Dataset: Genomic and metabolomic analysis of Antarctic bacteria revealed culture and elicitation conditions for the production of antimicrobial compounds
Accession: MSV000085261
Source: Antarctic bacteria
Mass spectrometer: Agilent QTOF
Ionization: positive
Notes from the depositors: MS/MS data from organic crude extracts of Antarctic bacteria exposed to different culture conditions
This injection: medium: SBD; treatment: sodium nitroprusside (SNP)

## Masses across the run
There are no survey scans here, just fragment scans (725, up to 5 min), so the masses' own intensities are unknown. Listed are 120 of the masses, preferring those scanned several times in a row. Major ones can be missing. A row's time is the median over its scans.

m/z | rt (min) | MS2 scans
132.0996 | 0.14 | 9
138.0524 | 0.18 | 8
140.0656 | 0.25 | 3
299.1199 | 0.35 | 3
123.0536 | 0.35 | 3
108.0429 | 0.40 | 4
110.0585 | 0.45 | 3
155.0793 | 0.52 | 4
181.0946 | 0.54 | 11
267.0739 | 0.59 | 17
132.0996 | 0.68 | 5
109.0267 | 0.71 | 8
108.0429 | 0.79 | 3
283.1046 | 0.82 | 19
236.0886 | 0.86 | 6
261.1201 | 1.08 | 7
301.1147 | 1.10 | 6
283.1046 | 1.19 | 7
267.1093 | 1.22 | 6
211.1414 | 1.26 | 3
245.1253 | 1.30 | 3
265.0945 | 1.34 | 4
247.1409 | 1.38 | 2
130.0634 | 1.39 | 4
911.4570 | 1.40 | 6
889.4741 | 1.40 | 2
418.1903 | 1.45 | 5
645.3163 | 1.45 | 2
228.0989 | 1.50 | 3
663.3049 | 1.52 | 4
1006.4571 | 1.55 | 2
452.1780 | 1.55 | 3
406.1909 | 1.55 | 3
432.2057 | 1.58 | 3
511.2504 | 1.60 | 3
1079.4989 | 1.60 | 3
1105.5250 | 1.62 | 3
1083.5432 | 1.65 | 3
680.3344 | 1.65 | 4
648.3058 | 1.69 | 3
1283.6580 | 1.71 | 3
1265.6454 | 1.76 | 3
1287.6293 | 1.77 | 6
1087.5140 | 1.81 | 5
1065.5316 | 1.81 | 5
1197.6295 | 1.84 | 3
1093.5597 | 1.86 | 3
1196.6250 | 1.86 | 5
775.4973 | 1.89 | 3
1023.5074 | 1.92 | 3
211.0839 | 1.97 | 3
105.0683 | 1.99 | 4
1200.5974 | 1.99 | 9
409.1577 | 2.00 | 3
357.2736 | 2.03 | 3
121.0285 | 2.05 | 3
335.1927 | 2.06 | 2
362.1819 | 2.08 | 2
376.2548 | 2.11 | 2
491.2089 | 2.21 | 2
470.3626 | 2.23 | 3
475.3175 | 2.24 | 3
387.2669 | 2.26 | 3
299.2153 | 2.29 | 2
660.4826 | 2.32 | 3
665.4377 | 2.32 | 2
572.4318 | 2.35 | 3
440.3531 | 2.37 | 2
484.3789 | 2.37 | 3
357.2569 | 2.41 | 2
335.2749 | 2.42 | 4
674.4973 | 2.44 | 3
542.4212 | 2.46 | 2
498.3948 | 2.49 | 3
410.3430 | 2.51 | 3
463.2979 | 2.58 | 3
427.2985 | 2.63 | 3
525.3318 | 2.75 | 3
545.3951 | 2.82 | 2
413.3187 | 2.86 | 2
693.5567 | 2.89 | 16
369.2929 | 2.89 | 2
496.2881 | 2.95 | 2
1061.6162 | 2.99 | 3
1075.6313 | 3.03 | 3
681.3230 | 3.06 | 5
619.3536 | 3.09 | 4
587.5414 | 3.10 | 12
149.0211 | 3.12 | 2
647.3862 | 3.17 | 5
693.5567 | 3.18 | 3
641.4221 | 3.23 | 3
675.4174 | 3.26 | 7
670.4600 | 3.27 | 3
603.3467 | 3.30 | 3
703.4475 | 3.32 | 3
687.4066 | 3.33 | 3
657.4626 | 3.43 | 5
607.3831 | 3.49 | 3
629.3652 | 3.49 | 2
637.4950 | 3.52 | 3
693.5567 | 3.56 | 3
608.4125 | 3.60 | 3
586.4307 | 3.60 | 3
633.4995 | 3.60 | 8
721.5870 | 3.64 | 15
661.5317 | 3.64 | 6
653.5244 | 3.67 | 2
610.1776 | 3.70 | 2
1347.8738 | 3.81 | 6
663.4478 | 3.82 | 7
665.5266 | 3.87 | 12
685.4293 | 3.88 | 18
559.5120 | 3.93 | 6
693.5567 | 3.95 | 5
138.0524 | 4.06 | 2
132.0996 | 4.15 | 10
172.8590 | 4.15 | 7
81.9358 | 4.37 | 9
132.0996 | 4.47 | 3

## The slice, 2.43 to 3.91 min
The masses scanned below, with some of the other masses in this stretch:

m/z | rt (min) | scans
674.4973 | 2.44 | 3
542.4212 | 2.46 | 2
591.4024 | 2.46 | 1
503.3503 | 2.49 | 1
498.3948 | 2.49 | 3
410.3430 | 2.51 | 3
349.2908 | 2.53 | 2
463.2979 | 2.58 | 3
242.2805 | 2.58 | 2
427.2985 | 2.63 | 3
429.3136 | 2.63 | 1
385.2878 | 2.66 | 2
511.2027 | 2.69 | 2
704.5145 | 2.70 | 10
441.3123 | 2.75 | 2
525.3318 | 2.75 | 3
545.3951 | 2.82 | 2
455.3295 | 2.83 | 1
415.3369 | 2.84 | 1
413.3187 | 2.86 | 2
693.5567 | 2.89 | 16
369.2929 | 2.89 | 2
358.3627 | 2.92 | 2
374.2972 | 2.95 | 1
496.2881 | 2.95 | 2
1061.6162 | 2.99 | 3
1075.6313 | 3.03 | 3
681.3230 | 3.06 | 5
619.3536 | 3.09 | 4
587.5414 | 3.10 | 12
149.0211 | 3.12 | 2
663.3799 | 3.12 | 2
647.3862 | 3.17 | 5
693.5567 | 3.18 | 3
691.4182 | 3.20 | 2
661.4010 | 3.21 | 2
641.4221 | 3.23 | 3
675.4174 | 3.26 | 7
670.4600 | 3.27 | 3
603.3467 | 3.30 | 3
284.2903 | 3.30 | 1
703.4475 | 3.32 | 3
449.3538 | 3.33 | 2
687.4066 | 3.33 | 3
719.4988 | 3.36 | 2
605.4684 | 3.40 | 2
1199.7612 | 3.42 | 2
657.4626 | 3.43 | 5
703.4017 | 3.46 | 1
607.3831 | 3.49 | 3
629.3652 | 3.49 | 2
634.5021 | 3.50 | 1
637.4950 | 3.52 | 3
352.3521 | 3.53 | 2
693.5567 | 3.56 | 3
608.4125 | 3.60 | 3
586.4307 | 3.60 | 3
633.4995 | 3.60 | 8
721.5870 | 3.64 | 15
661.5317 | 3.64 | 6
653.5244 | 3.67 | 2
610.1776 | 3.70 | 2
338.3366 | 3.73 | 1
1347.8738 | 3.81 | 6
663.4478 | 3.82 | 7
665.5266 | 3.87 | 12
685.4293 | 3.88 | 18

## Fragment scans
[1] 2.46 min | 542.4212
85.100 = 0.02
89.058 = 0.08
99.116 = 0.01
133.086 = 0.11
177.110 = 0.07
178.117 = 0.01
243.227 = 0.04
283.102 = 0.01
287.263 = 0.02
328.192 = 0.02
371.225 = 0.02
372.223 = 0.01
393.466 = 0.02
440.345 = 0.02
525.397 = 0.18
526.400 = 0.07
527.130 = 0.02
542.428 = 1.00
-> Ion C27H60NO9+, likely [M+NH4]+ of C27H56O9; structure open. Estimated probability 0.94. Class: Organooxygen compounds.
Peak assignments: m/z 85.100 C6H13+ | m/z 89.058 C4H9O2+ | m/z 99.116 C7H15+ | m/z 133.086 C6H13O3+ | m/z 177.110 C8H17O4+ | m/z 371.225 C16H35O9+ | m/z 372.223 C15H34NO9+ | m/z 525.397 C27H57O9+ | m/z 542.428 precursor
Candidates for C27H56O9 [M+NH4]+, with the chance of each: CCCCCCCCCCCOCCOCCOCCOCCOCCOCCOCCOCCO: 50% | not listed: 50%

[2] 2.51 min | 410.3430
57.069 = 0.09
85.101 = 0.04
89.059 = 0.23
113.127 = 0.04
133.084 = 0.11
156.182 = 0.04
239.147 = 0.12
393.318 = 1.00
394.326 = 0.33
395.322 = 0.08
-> Ion C21H48NO6+, likely [M+NH4]+ of C21H44O6; structure open. Estimated probability 0.93.
Peak assignments: m/z 57.069 C4H9+ | m/z 239.147 C10H23O6+ | m/z 393.318 C21H45O6+
Candidates for C21H44O6 [M+NH4]+, with the chance of each: 2-[2-[2-[2-(2-undecoxyethoxy)ethoxy]ethoxy]ethoxy]ethanol, CCCCCCCCCCCOCCOCCOCCOCCOCCO: 45% | CC(C)CCCCCCCCOCCOCCOCCOCCOCCO: 9% | CCC(C)CCCCCCCOCCOCCOCCOCCOCCO: 7% | CCCCCCCC(C)CCOCCOCCOCCOCCOCCO: 4% | not listed: 35%

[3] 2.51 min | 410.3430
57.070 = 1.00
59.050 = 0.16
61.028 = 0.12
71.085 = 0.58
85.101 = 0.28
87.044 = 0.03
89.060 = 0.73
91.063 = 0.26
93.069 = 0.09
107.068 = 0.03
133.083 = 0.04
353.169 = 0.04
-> The ion is C21H48NO6+. Estimated probability 0.99.
Peak assignments: m/z 57.070 C4H9+ | m/z 59.050 C3H7O+ | m/z 61.028 C2H5O2+ | m/z 71.085 C5H11+ | m/z 85.101 C6H13+ | m/z 93.069 C7H9+

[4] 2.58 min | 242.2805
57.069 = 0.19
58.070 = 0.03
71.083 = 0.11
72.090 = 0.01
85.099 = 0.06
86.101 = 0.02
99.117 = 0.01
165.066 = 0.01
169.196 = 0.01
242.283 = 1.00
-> The ion is C16H36N+. Estimated probability 1.00. Class: Organonitrogen compounds.
Peak assignments: m/z 57.069 C4H9+ | m/z 85.099 C6H13+ | m/z 99.117 C7H15+ | m/z 169.196 C12H25+ | m/z 242.283 precursor

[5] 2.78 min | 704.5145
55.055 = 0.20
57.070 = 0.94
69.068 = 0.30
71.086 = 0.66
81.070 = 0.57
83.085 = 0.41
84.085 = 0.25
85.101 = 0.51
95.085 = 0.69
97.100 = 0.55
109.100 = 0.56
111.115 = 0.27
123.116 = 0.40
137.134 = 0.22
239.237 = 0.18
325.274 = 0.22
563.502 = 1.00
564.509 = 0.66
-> Ion C38H75NO8P+, likely [M+H]+ of C38H74NO8P; structure open. Estimated probability 0.95. Class: Glycerophospholipids.
Peak assignments: m/z 55.055 C4H7+ | m/z 57.070 C4H9+ | m/z 71.086 C5H11+ | m/z 81.070 C6H9+ | m/z 83.085 C6H11+ | m/z 85.101 C6H13+ | m/z 95.085 C7H11+ | m/z 97.100 C7H13+ | m/z 109.100 C8H13+ | m/z 111.115 C8H15+ | m/z 123.116 C9H15+ | m/z 239.237 C16H31O+ | m/z 325.274 C20H37O3+ | m/z 563.502 C36H67O4+ | m/z 564.509 C32H71NO4P+

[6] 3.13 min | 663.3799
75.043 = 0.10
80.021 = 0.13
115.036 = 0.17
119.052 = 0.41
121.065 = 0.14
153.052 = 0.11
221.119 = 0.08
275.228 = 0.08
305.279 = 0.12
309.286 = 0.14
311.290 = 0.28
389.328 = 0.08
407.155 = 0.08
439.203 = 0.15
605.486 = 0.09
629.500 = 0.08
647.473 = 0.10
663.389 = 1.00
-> By mass alone: 75.043 C3H7O2+. No formula scored well. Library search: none.

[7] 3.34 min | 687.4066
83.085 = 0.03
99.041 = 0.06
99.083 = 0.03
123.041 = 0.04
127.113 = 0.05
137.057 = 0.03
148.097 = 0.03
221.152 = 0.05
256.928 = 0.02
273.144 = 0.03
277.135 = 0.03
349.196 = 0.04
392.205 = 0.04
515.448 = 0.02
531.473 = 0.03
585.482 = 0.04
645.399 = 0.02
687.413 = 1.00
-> Losses from the precursor: C2H2O to 645.399. By mass alone: 127.113 C8H15O+, 83.085 C6H11+. No formula scored well. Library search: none.

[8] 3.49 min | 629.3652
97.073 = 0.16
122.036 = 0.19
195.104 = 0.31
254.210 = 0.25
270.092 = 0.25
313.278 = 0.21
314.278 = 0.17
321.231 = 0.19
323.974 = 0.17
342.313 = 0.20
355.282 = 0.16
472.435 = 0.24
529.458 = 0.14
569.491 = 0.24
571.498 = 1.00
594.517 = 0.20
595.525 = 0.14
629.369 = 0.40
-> Ion formula probably C38H55NaO4P+. Another ion of the same compound would help confirm this.

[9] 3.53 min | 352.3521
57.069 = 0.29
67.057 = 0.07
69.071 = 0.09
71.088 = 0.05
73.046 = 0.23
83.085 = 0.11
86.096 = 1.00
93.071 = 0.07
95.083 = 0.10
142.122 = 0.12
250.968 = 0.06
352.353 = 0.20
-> Ion C23H46NO+, likely [M+H]+ of C23H45NO; structure open. Estimated probability 0.88. Class: Piperidines. This scan alone may not settle the call.
Peak assignments: m/z 57.069 C4H9+ | m/z 69.071 C5H9+ | m/z 83.085 C6H11+ | m/z 86.096 C5H12N+ | m/z 93.071 C7H9+ | m/z 142.122 C8H16NO+ | m/z 352.353 precursor
Candidates for C23H45NO [M+H]+, with the chance of each: 1-piperidin-1-yloctadecan-1-one, CCCCCCCCCCCCCCCCCC(=O)N1CCCCC1 (in silico): 10% | not listed: 90%

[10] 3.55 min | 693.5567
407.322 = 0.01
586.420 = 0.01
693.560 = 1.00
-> Ion formula probably C40H78NaO7+. This scan alone may not settle the call.

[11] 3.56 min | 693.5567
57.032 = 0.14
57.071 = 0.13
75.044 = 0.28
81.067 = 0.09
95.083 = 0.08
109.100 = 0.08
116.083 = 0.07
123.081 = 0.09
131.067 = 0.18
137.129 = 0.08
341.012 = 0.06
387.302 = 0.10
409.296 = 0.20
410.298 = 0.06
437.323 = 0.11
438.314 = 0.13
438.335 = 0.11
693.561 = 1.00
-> Ion formula probably C40H78NaO7+. This scan alone may not settle the call.

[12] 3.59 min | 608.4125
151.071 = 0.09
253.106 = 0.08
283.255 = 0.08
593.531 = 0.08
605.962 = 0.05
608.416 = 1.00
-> Ion formula probably C36H60NNaO3P+. Another ion of the same compound would help confirm this.

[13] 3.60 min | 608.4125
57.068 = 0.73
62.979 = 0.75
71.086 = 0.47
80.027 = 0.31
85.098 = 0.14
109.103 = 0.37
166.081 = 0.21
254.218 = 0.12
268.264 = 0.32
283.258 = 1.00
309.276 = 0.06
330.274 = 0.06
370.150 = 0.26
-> Ion formula probably C36H60NNaO3P+. Another ion of the same compound would help confirm this.

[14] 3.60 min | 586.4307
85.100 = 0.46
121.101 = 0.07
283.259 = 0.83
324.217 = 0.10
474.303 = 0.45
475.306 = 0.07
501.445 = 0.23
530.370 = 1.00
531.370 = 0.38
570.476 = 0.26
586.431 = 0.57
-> Ion formula probably C36H61NO3P+. This scan alone may not settle the call.

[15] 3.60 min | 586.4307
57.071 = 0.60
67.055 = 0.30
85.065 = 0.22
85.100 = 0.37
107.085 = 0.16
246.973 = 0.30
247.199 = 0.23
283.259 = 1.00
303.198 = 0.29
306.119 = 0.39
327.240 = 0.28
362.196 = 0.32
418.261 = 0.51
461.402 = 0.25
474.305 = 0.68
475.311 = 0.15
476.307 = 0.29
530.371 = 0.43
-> Ion formula probably C36H61NO3P+. This scan alone may not settle the call.

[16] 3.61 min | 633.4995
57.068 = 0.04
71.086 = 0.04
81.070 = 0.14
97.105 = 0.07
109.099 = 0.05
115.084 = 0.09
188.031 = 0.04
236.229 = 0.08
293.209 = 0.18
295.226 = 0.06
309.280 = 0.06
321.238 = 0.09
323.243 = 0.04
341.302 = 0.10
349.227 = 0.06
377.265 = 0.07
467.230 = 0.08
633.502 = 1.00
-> By mass alone: 81.070 C6H9+, 71.086 C5H11+. No formula scored well. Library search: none.

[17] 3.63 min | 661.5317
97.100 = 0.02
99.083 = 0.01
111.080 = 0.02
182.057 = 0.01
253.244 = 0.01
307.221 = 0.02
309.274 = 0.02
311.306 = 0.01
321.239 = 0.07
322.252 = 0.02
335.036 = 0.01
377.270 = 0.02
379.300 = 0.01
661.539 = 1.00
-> Ion formula probably C39H74NaO6+. This scan alone may not settle the call. Estimated probability 0.69.
Peak assignments: m/z 97.100 C7H13+ | m/z 111.080 C7H11O+ | m/z 307.221 C17H32NaO3+ | m/z 309.274 C18H38NaO2+ | m/z 661.539 precursor

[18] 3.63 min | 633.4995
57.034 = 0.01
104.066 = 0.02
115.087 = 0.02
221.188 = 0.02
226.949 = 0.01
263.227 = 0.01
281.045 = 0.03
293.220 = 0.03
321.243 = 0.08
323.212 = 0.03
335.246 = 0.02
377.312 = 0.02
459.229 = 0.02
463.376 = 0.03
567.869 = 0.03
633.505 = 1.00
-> By mass alone: 115.087 C5H11N2O+, 57.034 C3H5O+. No formula scored well. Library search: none.

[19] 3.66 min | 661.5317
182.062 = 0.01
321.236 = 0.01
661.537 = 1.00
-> Ion formula probably C39H74NaO6+. This scan alone may not settle the call.

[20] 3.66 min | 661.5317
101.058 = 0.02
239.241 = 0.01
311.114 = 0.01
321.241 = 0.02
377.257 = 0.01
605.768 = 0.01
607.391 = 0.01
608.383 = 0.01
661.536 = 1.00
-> Ion formula probably C39H74NaO6+. This scan alone may not settle the call.

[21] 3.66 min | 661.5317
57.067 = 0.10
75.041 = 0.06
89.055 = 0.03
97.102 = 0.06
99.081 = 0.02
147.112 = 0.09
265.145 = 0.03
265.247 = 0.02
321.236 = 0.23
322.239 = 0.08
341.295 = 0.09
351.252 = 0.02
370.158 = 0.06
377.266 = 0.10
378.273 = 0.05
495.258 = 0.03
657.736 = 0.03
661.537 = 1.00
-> Ion formula probably C39H74NaO6+. This scan alone may not settle the call. Estimated probability 0.74.
Peak assignments: m/z 97.102 C7H13+ | m/z 99.081 C6H11O+ | m/z 265.145 C15H21O4+ | m/z 265.247 C16H34NaO+ | m/z 321.236 C18H34NaO3+ | m/z 377.266 C21H38NaO4+ | m/z 661.537 precursor

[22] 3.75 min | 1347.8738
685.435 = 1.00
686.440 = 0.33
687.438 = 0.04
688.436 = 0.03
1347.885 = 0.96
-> The ion is C84H126NaO8P2+. Another ion of the same compound would help confirm this. Much of the strong signal is not assigned to this ion.

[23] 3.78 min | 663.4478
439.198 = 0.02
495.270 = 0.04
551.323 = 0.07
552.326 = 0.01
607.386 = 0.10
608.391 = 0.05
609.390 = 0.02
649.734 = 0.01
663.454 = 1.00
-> Level 3: C42H63O4P | [M+H]+ | Tris(2,4-di-tert-butylphenyl)phosphate or isomer | CC(C)(C)c1ccc(OP(=O)(Oc2ccc(C(C)(C)C)cc2C(C)(C)C)Oc2ccc(C(C)(C)C)cc2C(C)(C)C)c(C(C)(C)C)c1. Compound class: Organic acids and derivatives > Organic phosphoric acids and derivatives.
Peak assignments: m/z 607.386 C38H56O4P+ | m/z 663.454 precursor

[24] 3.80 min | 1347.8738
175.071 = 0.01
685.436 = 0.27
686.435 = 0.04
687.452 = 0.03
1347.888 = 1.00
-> Comes out with scan 23, and the two masses fit one molecule, C42H63O4P, as [M+H]+ there and [2M+Na]+ here. The ion is then C84H126NaO8P2+.

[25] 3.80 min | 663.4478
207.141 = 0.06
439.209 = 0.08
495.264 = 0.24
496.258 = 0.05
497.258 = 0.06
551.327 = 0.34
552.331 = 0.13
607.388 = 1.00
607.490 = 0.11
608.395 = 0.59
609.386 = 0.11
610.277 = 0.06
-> Tentative: Tris(2,4-di-tert-butylphenyl)phosphate (C42H63O4P, [M+H]+), CC(C)(C)c1ccc(OP(=O)(Oc2ccc(C(C)(C)C)cc2C(C)(C)C)Oc2ccc(C(C)(C)C)cc2C(C)(C)C)c(C(C)(C)C)c1, or a close isomer. Belongs to Organic phosphoric acids and derivatives.
Peak assignments: m/z 495.264 C30H40O4P+ | m/z 551.327 C34H48O4P+ | m/z 607.388 C38H56O4P+

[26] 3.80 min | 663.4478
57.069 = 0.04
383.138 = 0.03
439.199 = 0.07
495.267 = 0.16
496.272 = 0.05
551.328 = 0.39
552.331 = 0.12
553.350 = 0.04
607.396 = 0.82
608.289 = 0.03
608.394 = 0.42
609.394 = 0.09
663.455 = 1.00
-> Level 2: Tris(2,4-di-tert-butylphenyl)phosphate | C42H63O4P | [M+H]+ | CC(C)(C)c1ccc(OP(=O)(Oc2ccc(C(C)(C)C)cc2C(C)(C)C)Oc2ccc(C(C)(C)C)cc2C(C)(C)C)c(C(C)(C)C)c1.
Peak assignments: m/z 383.138 C22H24O4P+ | m/z 439.199 C26H32O4P+ | m/z 495.267 C30H40O4P+ | m/z 551.328 C34H48O4P+ | m/z 663.455 precursor

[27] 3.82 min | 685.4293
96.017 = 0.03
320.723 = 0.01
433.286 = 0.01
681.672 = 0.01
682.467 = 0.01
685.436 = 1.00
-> Appears at about the same time as scan 26, and together they fit one molecule, C42H63O4P, as [M+H]+ there and [M+Na]+ here. The ion is then C42H63NaO4P+.

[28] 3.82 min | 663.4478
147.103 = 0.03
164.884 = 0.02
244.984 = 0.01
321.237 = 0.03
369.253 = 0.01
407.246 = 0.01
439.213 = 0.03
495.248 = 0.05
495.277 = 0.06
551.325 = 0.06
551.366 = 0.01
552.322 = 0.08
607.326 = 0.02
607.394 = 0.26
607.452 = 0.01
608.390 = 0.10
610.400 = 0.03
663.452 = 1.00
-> Tentatively Tris(2,4-di-tert-butylphenyl)phosphate, CC(C)(C)c1ccc(OP(=O)(Oc2ccc(C(C)(C)C)cc2C(C)(C)C)Oc2ccc(C(C)(C)C)cc2C(C)(C)C)c(C(C)(C)C)c1 or a related isomer (C42H63O4P, [M+H]+).

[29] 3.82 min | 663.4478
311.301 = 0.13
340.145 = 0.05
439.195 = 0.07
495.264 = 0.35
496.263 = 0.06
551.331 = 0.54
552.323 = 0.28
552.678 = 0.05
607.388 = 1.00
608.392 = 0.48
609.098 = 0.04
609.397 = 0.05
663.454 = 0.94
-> C42H63O4P, [M+H]+: Tris(2,4-di-tert-butylphenyl)phosphate or an isomer (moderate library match). CC(C)(C)c1ccc(OP(=O)(Oc2ccc(C(C)(C)C)cc2C(C)(C)C)Oc2ccc(C(C)(C)C)cc2C(C)(C)C)c(C(C)(C)C)c1. Class: Organic acids and derivatives > Organic phosphoric acids and derivatives.
Peak assignments: m/z 495.264 C30H40O4P+ | m/z 551.331 C34H48O4P+ | m/z 607.388 C38H56O4P+ | m/z 663.454 precursor

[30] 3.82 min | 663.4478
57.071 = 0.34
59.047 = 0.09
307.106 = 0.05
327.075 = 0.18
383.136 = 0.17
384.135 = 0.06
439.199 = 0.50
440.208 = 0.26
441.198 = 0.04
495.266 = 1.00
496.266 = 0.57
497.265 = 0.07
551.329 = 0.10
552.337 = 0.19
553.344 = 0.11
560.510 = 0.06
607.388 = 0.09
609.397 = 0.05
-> [M+H]+ of C42H63O4P, probably Tris(2,4-di-tert-butylphenyl)phosphate, CC(C)(C)c1ccc(OP(=O)(Oc2ccc(C(C)(C)C)cc2C(C)(C)C)Oc2ccc(C(C)(C)C)cc2C(C)(C)C)c(C(C)(C)C)c1. Estimated probability 0.80. Class: Organic phosphoric acids and derivatives.
Peak assignments: m/z 57.071 C4H9+ from *C(C)(C)C | m/z 59.047 C3H7O+ | m/z 307.106 C16H20O4P+ | m/z 327.075 C18H16O4P+ | m/z 383.136 C22H24O4P+ | m/z 439.199 C26H32O4P+ | m/z 495.266 C30H40O4P+ | m/z 551.329 C34H48O4P+ | m/z 553.344 C34H50O4P+ | m/z 607.388 C38H56O4P+
Candidates for C42H63O4P [M+H]+, with the chance of each: Tris(2,4-di-tert-butylphenyl)phosphate, CC(C)(C)c1ccc(OP(=O)(Oc2ccc(C(C)(C)C)cc2C(C)(C)C)Oc2ccc(C(C)(C)C)cc2C(C)(C)C)c(C(C)(C)C)c1: 80% | not listed: 20%

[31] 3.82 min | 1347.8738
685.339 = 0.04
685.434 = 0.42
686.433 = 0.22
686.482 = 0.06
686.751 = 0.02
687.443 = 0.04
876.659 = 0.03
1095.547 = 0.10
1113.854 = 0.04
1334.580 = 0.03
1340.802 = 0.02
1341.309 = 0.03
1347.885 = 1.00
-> Comes out with scan 26, and together they fit one molecule, C42H63O4P, as [M+H]+ there and [2M+Na]+ here. That would make the ion C84H126NaO8P2+.

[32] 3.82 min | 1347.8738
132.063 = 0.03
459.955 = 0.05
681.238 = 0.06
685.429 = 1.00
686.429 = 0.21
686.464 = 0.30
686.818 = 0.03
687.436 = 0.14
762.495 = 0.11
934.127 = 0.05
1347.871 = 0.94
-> Appears at about the same time as scan 26, and the two masses fit one molecule, C42H63O4P, as [M+H]+ there and [2M+Na]+ here. The ion is then C84H126NaO8P2+.

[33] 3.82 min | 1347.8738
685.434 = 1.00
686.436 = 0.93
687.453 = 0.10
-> Elutes with scan 26, and together they fit one molecule, C42H63O4P, as [M+H]+ there and [2M+Na]+ here. That would make the ion C84H126NaO8P2+.

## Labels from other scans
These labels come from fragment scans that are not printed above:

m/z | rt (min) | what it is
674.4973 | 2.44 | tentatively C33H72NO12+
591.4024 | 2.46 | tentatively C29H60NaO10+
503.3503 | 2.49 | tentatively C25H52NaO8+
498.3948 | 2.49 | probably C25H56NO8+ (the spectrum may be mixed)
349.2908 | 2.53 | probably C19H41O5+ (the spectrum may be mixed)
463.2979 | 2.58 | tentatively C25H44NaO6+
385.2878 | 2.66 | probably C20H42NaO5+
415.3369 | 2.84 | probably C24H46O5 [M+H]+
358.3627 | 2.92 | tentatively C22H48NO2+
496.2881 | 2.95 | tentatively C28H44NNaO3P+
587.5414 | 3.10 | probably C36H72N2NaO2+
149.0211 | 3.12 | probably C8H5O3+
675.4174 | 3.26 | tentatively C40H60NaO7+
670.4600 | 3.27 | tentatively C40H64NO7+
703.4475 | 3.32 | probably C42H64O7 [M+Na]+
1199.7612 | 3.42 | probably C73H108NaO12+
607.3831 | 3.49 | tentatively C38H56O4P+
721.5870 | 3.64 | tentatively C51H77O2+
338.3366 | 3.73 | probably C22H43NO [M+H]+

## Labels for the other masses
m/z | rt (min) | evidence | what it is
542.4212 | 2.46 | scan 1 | probably C27H56O9 [M+NH4]+
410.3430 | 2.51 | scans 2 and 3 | probably C21H44O6 [M+NH4]+
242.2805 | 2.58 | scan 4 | C16H36N+
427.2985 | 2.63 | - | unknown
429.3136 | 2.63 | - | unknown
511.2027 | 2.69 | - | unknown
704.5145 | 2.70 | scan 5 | probably C38H74NO8P [M+H]+
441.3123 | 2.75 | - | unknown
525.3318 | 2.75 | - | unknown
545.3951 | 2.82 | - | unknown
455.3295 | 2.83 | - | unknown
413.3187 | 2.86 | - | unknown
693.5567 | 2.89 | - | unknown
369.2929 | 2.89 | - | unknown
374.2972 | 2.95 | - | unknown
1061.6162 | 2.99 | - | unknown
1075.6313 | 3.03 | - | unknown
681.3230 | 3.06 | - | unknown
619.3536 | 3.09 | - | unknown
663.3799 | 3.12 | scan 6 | unknown
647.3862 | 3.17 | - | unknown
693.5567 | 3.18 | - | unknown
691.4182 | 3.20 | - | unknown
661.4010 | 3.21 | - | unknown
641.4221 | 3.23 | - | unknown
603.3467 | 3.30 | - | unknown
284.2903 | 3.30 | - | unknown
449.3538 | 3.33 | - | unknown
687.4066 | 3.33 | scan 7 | unknown
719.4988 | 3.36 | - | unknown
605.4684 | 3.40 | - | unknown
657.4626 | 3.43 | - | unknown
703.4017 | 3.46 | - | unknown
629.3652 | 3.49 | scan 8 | tentatively C38H55NaO4P+
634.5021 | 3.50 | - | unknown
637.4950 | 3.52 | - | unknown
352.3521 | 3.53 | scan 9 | probably C23H45NO [M+H]+
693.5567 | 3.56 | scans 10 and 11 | tentatively C40H78NaO7+
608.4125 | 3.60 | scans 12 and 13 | tentatively C36H60NNaO3P+
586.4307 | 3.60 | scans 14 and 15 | tentatively C36H61NO3P+
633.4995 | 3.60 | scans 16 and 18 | unknown
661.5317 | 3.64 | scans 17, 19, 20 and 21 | tentatively C39H74NaO6+
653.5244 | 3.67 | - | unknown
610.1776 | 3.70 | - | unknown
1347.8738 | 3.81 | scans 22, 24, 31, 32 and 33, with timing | probably [2M+Na]+ of the molecule that gives 663.4478 (putatively Tris(2,4-di-tert-butylphenyl)phosphate), usually a lab contaminant
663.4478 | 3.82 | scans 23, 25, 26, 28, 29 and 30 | putatively Tris(2,4-di-tert-butylphenyl)phosphate, C42H63O4P [M+H]+, usually a lab contaminant
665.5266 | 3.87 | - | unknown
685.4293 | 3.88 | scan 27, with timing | probably [M+Na]+ of the molecule that gives 663.4478 (putatively Tris(2,4-di-tert-butylphenyl)phosphate), usually a lab contaminant

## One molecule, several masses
- At 3.82 min, 3 masses probably come from one molecule, putatively Tris(2,4-di-tert-butylphenyl)phosphate (C42H63O4P), usually a lab contaminant: 663.4478 [M+H]+, 685.4293 [M+Na]+ and 1347.8738 [2M+Na]+.